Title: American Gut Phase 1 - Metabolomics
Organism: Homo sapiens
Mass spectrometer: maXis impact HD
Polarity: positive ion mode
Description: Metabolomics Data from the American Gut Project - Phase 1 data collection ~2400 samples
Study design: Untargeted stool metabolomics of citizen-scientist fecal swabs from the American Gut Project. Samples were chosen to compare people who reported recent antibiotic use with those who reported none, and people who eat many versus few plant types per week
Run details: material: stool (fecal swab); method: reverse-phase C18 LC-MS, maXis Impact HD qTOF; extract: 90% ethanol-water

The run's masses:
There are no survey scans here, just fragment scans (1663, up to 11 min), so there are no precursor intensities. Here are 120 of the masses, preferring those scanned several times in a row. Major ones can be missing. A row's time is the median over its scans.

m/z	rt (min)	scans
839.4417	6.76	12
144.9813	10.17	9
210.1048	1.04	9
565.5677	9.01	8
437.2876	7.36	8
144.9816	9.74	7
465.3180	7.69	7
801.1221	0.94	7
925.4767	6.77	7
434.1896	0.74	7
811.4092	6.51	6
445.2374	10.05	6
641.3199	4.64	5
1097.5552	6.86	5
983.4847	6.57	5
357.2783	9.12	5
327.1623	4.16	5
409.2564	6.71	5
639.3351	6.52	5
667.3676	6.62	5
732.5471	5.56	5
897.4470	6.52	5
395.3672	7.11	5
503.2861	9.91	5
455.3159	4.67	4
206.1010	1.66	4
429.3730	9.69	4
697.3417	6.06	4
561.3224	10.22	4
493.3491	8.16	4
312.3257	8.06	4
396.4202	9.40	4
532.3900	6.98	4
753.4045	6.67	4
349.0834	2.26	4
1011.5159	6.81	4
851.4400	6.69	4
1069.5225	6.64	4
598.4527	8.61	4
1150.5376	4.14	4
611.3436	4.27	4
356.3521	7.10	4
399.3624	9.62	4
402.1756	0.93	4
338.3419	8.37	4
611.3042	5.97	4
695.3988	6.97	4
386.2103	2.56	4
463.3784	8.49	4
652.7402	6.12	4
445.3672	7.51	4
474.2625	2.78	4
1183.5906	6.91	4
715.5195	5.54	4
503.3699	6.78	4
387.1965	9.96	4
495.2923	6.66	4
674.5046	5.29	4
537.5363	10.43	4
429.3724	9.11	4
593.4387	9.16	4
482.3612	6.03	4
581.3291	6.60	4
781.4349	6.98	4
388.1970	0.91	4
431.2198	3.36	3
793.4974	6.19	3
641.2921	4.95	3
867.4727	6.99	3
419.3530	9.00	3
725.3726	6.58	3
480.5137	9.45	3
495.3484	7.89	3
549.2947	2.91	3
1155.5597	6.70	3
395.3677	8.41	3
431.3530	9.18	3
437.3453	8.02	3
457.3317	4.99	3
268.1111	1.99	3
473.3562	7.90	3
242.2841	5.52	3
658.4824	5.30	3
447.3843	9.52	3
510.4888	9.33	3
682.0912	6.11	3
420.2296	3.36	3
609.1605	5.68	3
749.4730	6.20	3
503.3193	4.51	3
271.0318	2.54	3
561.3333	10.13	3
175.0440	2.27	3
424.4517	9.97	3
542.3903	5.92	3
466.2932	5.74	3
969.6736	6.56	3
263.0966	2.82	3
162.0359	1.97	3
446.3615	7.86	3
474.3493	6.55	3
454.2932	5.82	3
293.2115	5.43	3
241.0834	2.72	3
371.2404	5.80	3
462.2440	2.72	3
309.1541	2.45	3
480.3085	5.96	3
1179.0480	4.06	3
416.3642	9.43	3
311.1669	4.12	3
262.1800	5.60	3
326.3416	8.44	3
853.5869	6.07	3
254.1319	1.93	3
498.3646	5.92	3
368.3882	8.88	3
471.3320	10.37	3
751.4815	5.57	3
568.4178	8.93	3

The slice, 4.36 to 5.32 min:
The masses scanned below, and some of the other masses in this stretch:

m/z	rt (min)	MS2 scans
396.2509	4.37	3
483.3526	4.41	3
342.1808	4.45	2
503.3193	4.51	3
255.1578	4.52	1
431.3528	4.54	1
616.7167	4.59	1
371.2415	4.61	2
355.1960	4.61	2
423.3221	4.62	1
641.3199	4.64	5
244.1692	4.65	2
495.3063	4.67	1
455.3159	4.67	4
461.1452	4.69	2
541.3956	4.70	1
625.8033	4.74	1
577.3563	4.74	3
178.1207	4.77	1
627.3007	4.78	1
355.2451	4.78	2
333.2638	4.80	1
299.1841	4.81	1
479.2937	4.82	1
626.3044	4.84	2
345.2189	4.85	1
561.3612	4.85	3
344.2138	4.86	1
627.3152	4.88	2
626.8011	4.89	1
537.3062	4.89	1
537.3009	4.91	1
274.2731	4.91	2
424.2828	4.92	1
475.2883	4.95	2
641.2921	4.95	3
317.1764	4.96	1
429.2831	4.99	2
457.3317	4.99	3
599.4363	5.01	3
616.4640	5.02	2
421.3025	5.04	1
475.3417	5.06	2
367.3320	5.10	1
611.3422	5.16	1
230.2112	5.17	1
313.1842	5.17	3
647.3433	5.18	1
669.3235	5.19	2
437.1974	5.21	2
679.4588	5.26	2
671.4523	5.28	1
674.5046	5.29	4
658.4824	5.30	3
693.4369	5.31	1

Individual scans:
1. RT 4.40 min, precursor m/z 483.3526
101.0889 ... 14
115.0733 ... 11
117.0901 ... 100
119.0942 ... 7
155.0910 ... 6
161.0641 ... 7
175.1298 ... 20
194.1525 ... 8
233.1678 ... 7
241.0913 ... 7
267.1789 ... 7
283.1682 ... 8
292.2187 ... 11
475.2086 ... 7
[M+H]+ of C24H50O9, probably PPG (8), CC(O)COC(C)COC(C)COC(C)COC(C)COC(C)COC(C)COC(C)CO. Likely class: Organooxygen compounds.
Structure candidates for C24H50O9 [M+H]+, most likely first:
- 0.81 PPG (8), CC(O)COC(C)COC(C)COC(C)COC(C)COC(C)COC(C)COC(C)CO
- 0.05 CC(O)COC(C)COC(C)COC(C)COCC(C)OCC(C)OCC(C)OCC(C)O
- 0.14 other
Peak formulas, by exact mass:
- m/z 267.1789 C12H27O6+
- m/z 241.0913 C8H17O8+
- m/z 117.0901 C6H13O2+

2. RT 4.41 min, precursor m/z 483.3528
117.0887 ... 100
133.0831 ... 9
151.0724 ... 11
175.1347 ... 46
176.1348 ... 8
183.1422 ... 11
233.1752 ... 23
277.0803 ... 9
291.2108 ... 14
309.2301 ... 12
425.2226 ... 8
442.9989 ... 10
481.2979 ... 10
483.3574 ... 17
Best ion formula, uncertain: C24H51O9+. Some main peaks are unassigned, so the spectrum may be mixed.

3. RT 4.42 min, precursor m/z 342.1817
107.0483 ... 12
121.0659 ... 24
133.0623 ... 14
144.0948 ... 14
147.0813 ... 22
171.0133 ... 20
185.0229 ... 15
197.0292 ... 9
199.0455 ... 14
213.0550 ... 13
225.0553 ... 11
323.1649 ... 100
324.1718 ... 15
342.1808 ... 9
Precursor loses H2O to 324.1718.

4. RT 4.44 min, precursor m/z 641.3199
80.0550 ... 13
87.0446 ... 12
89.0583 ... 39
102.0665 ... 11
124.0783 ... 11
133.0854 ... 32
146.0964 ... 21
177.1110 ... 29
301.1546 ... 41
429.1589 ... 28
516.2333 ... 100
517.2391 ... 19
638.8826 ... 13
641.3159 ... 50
Fragments with one fitting formula: 146.0964 C10H12N+, 87.0446 C4H7O2+.

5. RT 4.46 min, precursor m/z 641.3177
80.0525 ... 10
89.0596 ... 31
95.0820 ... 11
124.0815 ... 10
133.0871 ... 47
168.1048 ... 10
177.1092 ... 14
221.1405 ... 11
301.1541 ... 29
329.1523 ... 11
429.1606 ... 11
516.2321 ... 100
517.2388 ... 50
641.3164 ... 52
Fragments with one fitting formula: 89.0596 C4H9O2+.

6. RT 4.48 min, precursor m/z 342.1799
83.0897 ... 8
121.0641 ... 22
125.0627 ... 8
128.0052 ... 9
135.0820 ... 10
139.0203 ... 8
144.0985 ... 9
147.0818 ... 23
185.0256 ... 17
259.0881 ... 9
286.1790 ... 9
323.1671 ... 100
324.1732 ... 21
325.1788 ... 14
No annotation.

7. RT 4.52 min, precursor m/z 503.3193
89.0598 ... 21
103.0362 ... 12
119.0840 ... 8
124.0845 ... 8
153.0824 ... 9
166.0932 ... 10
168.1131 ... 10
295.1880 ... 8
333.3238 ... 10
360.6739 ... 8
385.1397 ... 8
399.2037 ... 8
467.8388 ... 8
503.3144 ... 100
Fragments with one fitting formula: 89.0598 C4H9O2+.

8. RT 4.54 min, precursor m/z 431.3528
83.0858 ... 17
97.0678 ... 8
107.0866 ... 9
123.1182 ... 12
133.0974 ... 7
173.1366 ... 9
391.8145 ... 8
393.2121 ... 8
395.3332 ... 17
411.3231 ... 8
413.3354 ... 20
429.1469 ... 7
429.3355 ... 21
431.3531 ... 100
Composition C28H47O3+; not identified further.

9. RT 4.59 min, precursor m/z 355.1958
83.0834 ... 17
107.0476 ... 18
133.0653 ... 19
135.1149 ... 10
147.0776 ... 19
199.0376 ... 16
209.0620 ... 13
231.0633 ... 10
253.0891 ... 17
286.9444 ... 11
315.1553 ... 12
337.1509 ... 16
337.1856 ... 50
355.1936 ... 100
Precursor loses H2O to 337.1856.

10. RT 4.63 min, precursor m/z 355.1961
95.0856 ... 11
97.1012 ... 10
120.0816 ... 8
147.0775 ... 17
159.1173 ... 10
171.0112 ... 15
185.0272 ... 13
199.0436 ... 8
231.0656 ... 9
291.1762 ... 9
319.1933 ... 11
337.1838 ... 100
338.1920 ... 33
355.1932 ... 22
Precursor loses H2O to 337.1838. Fragments with one fitting formula: 159.1173 C12H15+, 97.1012 C7H13+, 95.0856 C7H11+.

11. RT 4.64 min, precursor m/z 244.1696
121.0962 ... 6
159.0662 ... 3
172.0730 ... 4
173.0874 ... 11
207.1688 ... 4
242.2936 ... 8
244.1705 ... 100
Best ion formula, uncertain: C16H22NO+.

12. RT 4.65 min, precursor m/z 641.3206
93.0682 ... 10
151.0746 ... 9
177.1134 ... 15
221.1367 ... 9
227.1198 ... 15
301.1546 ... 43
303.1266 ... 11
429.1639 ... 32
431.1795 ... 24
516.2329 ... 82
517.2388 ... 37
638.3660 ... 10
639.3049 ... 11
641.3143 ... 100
Unknown.

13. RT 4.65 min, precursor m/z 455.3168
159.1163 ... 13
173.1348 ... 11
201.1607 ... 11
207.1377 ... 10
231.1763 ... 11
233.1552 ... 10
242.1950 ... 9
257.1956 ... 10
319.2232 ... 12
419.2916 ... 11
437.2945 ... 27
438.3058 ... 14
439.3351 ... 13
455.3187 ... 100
Fragments with one fitting formula: 159.1163 C12H15+.

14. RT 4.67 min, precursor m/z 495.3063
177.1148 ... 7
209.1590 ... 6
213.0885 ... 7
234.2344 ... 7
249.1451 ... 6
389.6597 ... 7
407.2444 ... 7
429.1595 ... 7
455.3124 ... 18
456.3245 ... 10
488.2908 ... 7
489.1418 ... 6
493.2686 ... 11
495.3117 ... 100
Unassigned.

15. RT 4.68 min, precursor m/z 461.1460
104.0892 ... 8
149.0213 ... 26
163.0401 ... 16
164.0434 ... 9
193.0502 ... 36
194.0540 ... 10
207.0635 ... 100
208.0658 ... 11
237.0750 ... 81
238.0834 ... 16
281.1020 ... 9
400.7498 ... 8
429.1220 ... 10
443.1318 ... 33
Best ion formula, uncertain: C23H25O10+. A better scan would help confirm this.
Peak formulas, by exact mass:
- m/z 443.1318 C23H23O9+
- m/z 281.1020 C14H17O6+
- m/z 238.0834 C12H14O5+•
- m/z 237.0750 C12H13O5+
- m/z 207.0635 C11H11O4+
- m/z 193.0502 C10H9O4+

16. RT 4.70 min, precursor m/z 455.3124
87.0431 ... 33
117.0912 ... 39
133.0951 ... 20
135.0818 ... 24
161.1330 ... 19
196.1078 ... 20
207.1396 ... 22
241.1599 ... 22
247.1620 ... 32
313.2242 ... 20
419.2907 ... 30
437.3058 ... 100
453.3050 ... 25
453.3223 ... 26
Precursor loses 2 H2O to 419.2907. Fragments with one fitting formula: 161.1330 C12H17+, 117.0912 C6H13O2+, 87.0431 C4H7O2+.

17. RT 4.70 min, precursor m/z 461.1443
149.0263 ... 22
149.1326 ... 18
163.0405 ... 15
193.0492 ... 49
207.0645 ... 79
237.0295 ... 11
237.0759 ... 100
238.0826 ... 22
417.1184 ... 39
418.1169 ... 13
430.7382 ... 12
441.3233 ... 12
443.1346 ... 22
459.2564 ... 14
Composition C23H25O10+; not identified further.
Structure candidates for C23H24O10 [M+H]+, most likely first:
- 0.15 COCCOC(=O)c1ccc(C(=O)OCCOC(=O)c2ccc(C(=O)OCCO)cc2)cc1
- 0.06 O=C(O)c1ccc(C(=O)OCCOCCOC(=O)c2ccc(C(=O)OCCCO)cc2)cc1
- 0.79 other
Peak formulas, by exact mass:
- m/z 443.1346 C23H23O9+
- m/z 417.1184 C21H21O9+
- m/z 238.0826 C12H14O5+•
- m/z 237.0759 C12H13O5+
- m/z 207.0645 C11H11O4+
- m/z 193.0492 C10H9O4+
- m/z 149.1326 C11H17+

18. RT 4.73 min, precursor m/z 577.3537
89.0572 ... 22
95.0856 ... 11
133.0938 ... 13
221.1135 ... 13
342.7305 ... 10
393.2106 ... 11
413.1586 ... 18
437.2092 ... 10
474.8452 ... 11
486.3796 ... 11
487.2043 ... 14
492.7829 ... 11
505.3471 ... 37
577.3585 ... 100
Fragments with one fitting formula: 95.0856 C7H11+.

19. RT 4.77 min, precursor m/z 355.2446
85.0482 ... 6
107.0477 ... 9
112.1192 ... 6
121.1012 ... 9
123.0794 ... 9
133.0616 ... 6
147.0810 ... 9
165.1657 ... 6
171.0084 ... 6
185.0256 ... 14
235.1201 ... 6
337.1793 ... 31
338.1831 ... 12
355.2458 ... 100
Best ion formula, uncertain: C18H36NaO5+. This ion alone may not settle the call.

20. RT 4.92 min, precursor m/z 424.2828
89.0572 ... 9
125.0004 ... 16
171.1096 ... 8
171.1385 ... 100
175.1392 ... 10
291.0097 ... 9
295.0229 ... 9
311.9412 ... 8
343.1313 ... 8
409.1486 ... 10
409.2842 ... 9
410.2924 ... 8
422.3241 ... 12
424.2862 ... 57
Candidate ion formulas, none certain: C20H43NO6P+, score 0.11. Fragments with one fitting formula: 171.1385 C10H19O2+.

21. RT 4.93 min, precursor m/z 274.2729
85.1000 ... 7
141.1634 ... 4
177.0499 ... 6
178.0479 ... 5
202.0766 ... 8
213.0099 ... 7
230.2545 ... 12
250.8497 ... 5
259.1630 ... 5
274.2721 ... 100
Best ion formula, uncertain: C16H36NO2+. A better scan would help confirm this.

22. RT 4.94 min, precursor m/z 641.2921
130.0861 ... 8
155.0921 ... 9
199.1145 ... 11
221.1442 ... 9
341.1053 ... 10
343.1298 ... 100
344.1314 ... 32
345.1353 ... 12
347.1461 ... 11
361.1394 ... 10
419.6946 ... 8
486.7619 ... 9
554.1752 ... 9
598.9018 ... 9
Fragments with one fitting formula: 155.0921 C6H11N4O+.

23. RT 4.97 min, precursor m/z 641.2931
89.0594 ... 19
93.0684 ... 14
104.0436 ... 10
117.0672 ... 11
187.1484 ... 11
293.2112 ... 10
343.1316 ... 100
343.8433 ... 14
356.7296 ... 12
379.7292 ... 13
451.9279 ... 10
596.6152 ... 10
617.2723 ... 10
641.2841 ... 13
Best ion formula, uncertain: C33H46NaO11+.
Peak formulas, by exact mass:
- m/z 293.2112 C18H29O3+
- m/z 187.1484 C14H19+
- m/z 89.0594 C4H9O2+

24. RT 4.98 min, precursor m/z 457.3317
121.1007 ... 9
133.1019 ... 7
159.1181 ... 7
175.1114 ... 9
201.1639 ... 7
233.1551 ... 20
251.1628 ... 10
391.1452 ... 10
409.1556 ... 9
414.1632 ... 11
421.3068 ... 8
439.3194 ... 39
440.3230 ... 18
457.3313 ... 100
Composition C29H45O4+; not identified further.

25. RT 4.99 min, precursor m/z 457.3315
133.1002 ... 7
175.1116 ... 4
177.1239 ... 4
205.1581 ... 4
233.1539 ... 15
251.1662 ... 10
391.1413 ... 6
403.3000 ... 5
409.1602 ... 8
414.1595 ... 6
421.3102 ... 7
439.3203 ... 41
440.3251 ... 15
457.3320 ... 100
Composition C29H45O4+; not identified further.
Peak formulas, by exact mass:
- m/z 457.3320 C29H45O4+ precursor
- m/z 439.3203 C29H43O3+
- m/z 421.3102 C29H41O2+
- m/z 403.3000 C29H39O+
- m/z 233.1539 C15H21O2+
- m/z 205.1581 C14H21O+
- m/z 175.1116 C12H15O+

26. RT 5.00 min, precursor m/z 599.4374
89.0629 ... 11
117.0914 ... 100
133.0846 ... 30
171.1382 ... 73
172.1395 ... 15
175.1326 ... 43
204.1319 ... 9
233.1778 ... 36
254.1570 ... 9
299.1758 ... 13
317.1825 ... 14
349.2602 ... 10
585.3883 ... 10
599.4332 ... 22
[M+H]+ of C30H62O11; best candidate, uncertain: PPG (10), CC(O)COC(C)COC(C)COC(C)COC(C)COC(C)COC(C)COC(C)COC(C)COC(C)CO. Likely class: Organooxygen compounds.
Structure candidates for C30H62O11 [M+H]+, most likely first:
- 0.52 PPG (10), CC(O)COC(C)COC(C)COC(C)COC(C)COC(C)COC(C)COC(C)COC(C)COC(C)CO
- 0.18 CC(O)COC(C)COC(C)COC(C)COC(C)COCC(C)OCC(C)OCC(C)OCC(C)OCC(C)O
- 0.30 other
Peak formulas, by exact mass:
- m/z 599.4332 C30H63O11+ precursor
- m/z 175.1326 C9H19O3+
- m/z 171.1382 C10H19O2+
- m/z 117.0914 C6H13O2+

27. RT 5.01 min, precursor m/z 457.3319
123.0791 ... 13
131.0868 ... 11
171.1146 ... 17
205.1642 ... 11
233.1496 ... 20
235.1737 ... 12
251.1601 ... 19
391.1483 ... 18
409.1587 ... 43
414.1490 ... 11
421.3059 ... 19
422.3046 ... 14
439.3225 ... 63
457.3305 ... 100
Best ion formula, uncertain: C29H45O4+.

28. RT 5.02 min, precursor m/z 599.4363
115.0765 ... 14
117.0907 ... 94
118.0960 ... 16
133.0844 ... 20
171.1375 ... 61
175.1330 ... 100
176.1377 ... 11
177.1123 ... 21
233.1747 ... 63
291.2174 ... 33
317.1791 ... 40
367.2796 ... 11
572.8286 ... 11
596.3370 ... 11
[M+H]+ of C30H62O11; best candidate, uncertain: PPG (10), CC(O)COC(C)COC(C)COC(C)COC(C)COC(C)COC(C)COC(C)COC(C)COC(C)CO. Likely class: Organooxygen compounds.
Structure candidates for C30H62O11 [M+H]+, most likely first:
- 0.52 PPG (10), CC(O)COC(C)COC(C)COC(C)COC(C)COC(C)COC(C)COC(C)COC(C)COC(C)CO
- 0.16 CC(O)COC(C)COC(C)COC(C)COC(C)COCC(C)OCC(C)OCC(C)OCC(C)OCC(C)O
- 0.32 other
Peak formulas, by exact mass:
- m/z 291.2174 C15H31O5+
- m/z 233.1747 C12H25O4+
- m/z 175.1330 C9H19O3+
- m/z 171.1375 C10H19O2+
- m/z 117.0907 C6H13O2+

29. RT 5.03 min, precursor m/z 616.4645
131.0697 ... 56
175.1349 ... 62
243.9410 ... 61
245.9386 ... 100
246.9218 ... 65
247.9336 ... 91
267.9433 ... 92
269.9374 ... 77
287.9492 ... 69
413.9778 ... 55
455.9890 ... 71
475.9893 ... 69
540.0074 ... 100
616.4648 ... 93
Comes out with scan 26, and together they fit one molecule, C30H62O11, as [M+H]+ there and [M+NH4]+ here. So this ion is probably C30H66NO11+.

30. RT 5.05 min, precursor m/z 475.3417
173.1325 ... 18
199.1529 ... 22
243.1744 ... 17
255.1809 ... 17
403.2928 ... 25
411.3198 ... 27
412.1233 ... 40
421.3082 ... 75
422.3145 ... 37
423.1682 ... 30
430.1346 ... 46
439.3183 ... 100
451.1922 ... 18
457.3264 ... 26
Composition C29H47O5+; not identified further. Some main peaks are unassigned, so the spectrum may be mixed.

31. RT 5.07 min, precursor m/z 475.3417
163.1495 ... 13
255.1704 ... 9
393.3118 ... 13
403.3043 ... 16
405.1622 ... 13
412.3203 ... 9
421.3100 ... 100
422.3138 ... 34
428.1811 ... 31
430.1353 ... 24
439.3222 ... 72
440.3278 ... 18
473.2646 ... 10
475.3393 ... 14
Composition C29H47O5+; not identified further.
Peak formulas, by exact mass:
- m/z 475.3393 C29H47O5+ precursor
- m/z 439.3222 C29H43O3+
- m/z 421.3100 C29H41O2+

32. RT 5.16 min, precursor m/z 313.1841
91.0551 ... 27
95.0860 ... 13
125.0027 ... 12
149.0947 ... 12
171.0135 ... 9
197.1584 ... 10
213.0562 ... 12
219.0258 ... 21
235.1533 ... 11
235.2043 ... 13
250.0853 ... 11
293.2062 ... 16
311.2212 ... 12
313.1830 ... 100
Best ion formula, uncertain: C17H29O3S+. A better scan would help confirm this.

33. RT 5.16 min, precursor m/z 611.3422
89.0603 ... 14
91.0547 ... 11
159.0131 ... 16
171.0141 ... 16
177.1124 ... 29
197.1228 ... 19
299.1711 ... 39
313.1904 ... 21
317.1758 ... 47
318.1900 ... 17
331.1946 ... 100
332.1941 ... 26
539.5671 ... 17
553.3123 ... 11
Fragments with one fitting formula: 91.0547 C7H7+, 89.0603 C4H9O2+.

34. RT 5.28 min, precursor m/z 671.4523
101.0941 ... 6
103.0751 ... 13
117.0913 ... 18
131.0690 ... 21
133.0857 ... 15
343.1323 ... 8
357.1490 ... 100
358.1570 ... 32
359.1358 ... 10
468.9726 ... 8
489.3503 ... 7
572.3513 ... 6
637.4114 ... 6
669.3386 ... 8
Fragments with one fitting formula: 117.0913 C6H13O2+.

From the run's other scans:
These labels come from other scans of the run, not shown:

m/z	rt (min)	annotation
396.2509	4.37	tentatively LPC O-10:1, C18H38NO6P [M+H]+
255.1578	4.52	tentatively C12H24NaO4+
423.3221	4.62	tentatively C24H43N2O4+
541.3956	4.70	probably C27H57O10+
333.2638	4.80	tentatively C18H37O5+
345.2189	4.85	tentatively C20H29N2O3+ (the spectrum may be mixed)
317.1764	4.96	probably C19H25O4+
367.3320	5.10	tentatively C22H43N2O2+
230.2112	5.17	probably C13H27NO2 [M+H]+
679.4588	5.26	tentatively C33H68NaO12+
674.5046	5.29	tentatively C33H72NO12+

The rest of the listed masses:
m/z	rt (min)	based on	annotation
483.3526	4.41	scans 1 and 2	likely PPG (8), C24H50O9 [M+H]+, usually a lab contaminant
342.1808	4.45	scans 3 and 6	unlabelled
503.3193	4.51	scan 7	unlabelled
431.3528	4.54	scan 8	probably C28H47O3+
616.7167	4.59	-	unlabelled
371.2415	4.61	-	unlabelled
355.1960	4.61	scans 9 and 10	unlabelled
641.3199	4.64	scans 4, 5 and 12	unlabelled
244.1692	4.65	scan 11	tentatively C16H22NO+
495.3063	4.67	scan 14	unlabelled
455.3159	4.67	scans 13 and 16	unlabelled
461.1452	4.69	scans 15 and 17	tentatively C23H25O10+
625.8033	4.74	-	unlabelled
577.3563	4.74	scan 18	unlabelled
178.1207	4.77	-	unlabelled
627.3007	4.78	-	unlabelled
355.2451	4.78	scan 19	tentatively C18H36NaO5+
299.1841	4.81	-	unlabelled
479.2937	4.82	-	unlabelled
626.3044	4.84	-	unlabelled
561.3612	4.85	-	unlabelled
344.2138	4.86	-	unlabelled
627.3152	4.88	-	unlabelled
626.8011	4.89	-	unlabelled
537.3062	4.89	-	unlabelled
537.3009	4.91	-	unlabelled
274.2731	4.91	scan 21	tentatively C16H36NO2+
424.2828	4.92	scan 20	unlabelled
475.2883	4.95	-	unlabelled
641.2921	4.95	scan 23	tentatively C33H46NaO11+
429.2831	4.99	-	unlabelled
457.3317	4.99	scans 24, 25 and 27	probably C29H45O4+
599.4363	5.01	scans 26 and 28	tentatively PPG (10), C30H62O11 [M+H]+, usually a lab contaminant
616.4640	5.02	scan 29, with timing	probably [M+NH4]+ of the molecule that gives 599.4363 (tentatively PPG (10)), usually a lab contaminant
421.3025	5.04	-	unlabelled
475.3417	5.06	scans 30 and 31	probably C29H47O5+ (the spectrum may be mixed)
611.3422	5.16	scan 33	unlabelled
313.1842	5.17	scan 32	tentatively C17H29O3S+
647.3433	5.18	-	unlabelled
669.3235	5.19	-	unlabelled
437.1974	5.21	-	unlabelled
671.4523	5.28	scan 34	unlabelled
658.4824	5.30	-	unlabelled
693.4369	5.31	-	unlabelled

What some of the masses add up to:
- At 5.01 min, 2 masses probably come from one molecule, tentatively PPG (10) (C30H62O11), usually a lab contaminant: 599.4363 [M+H]+ and 616.4640 [M+NH4]+.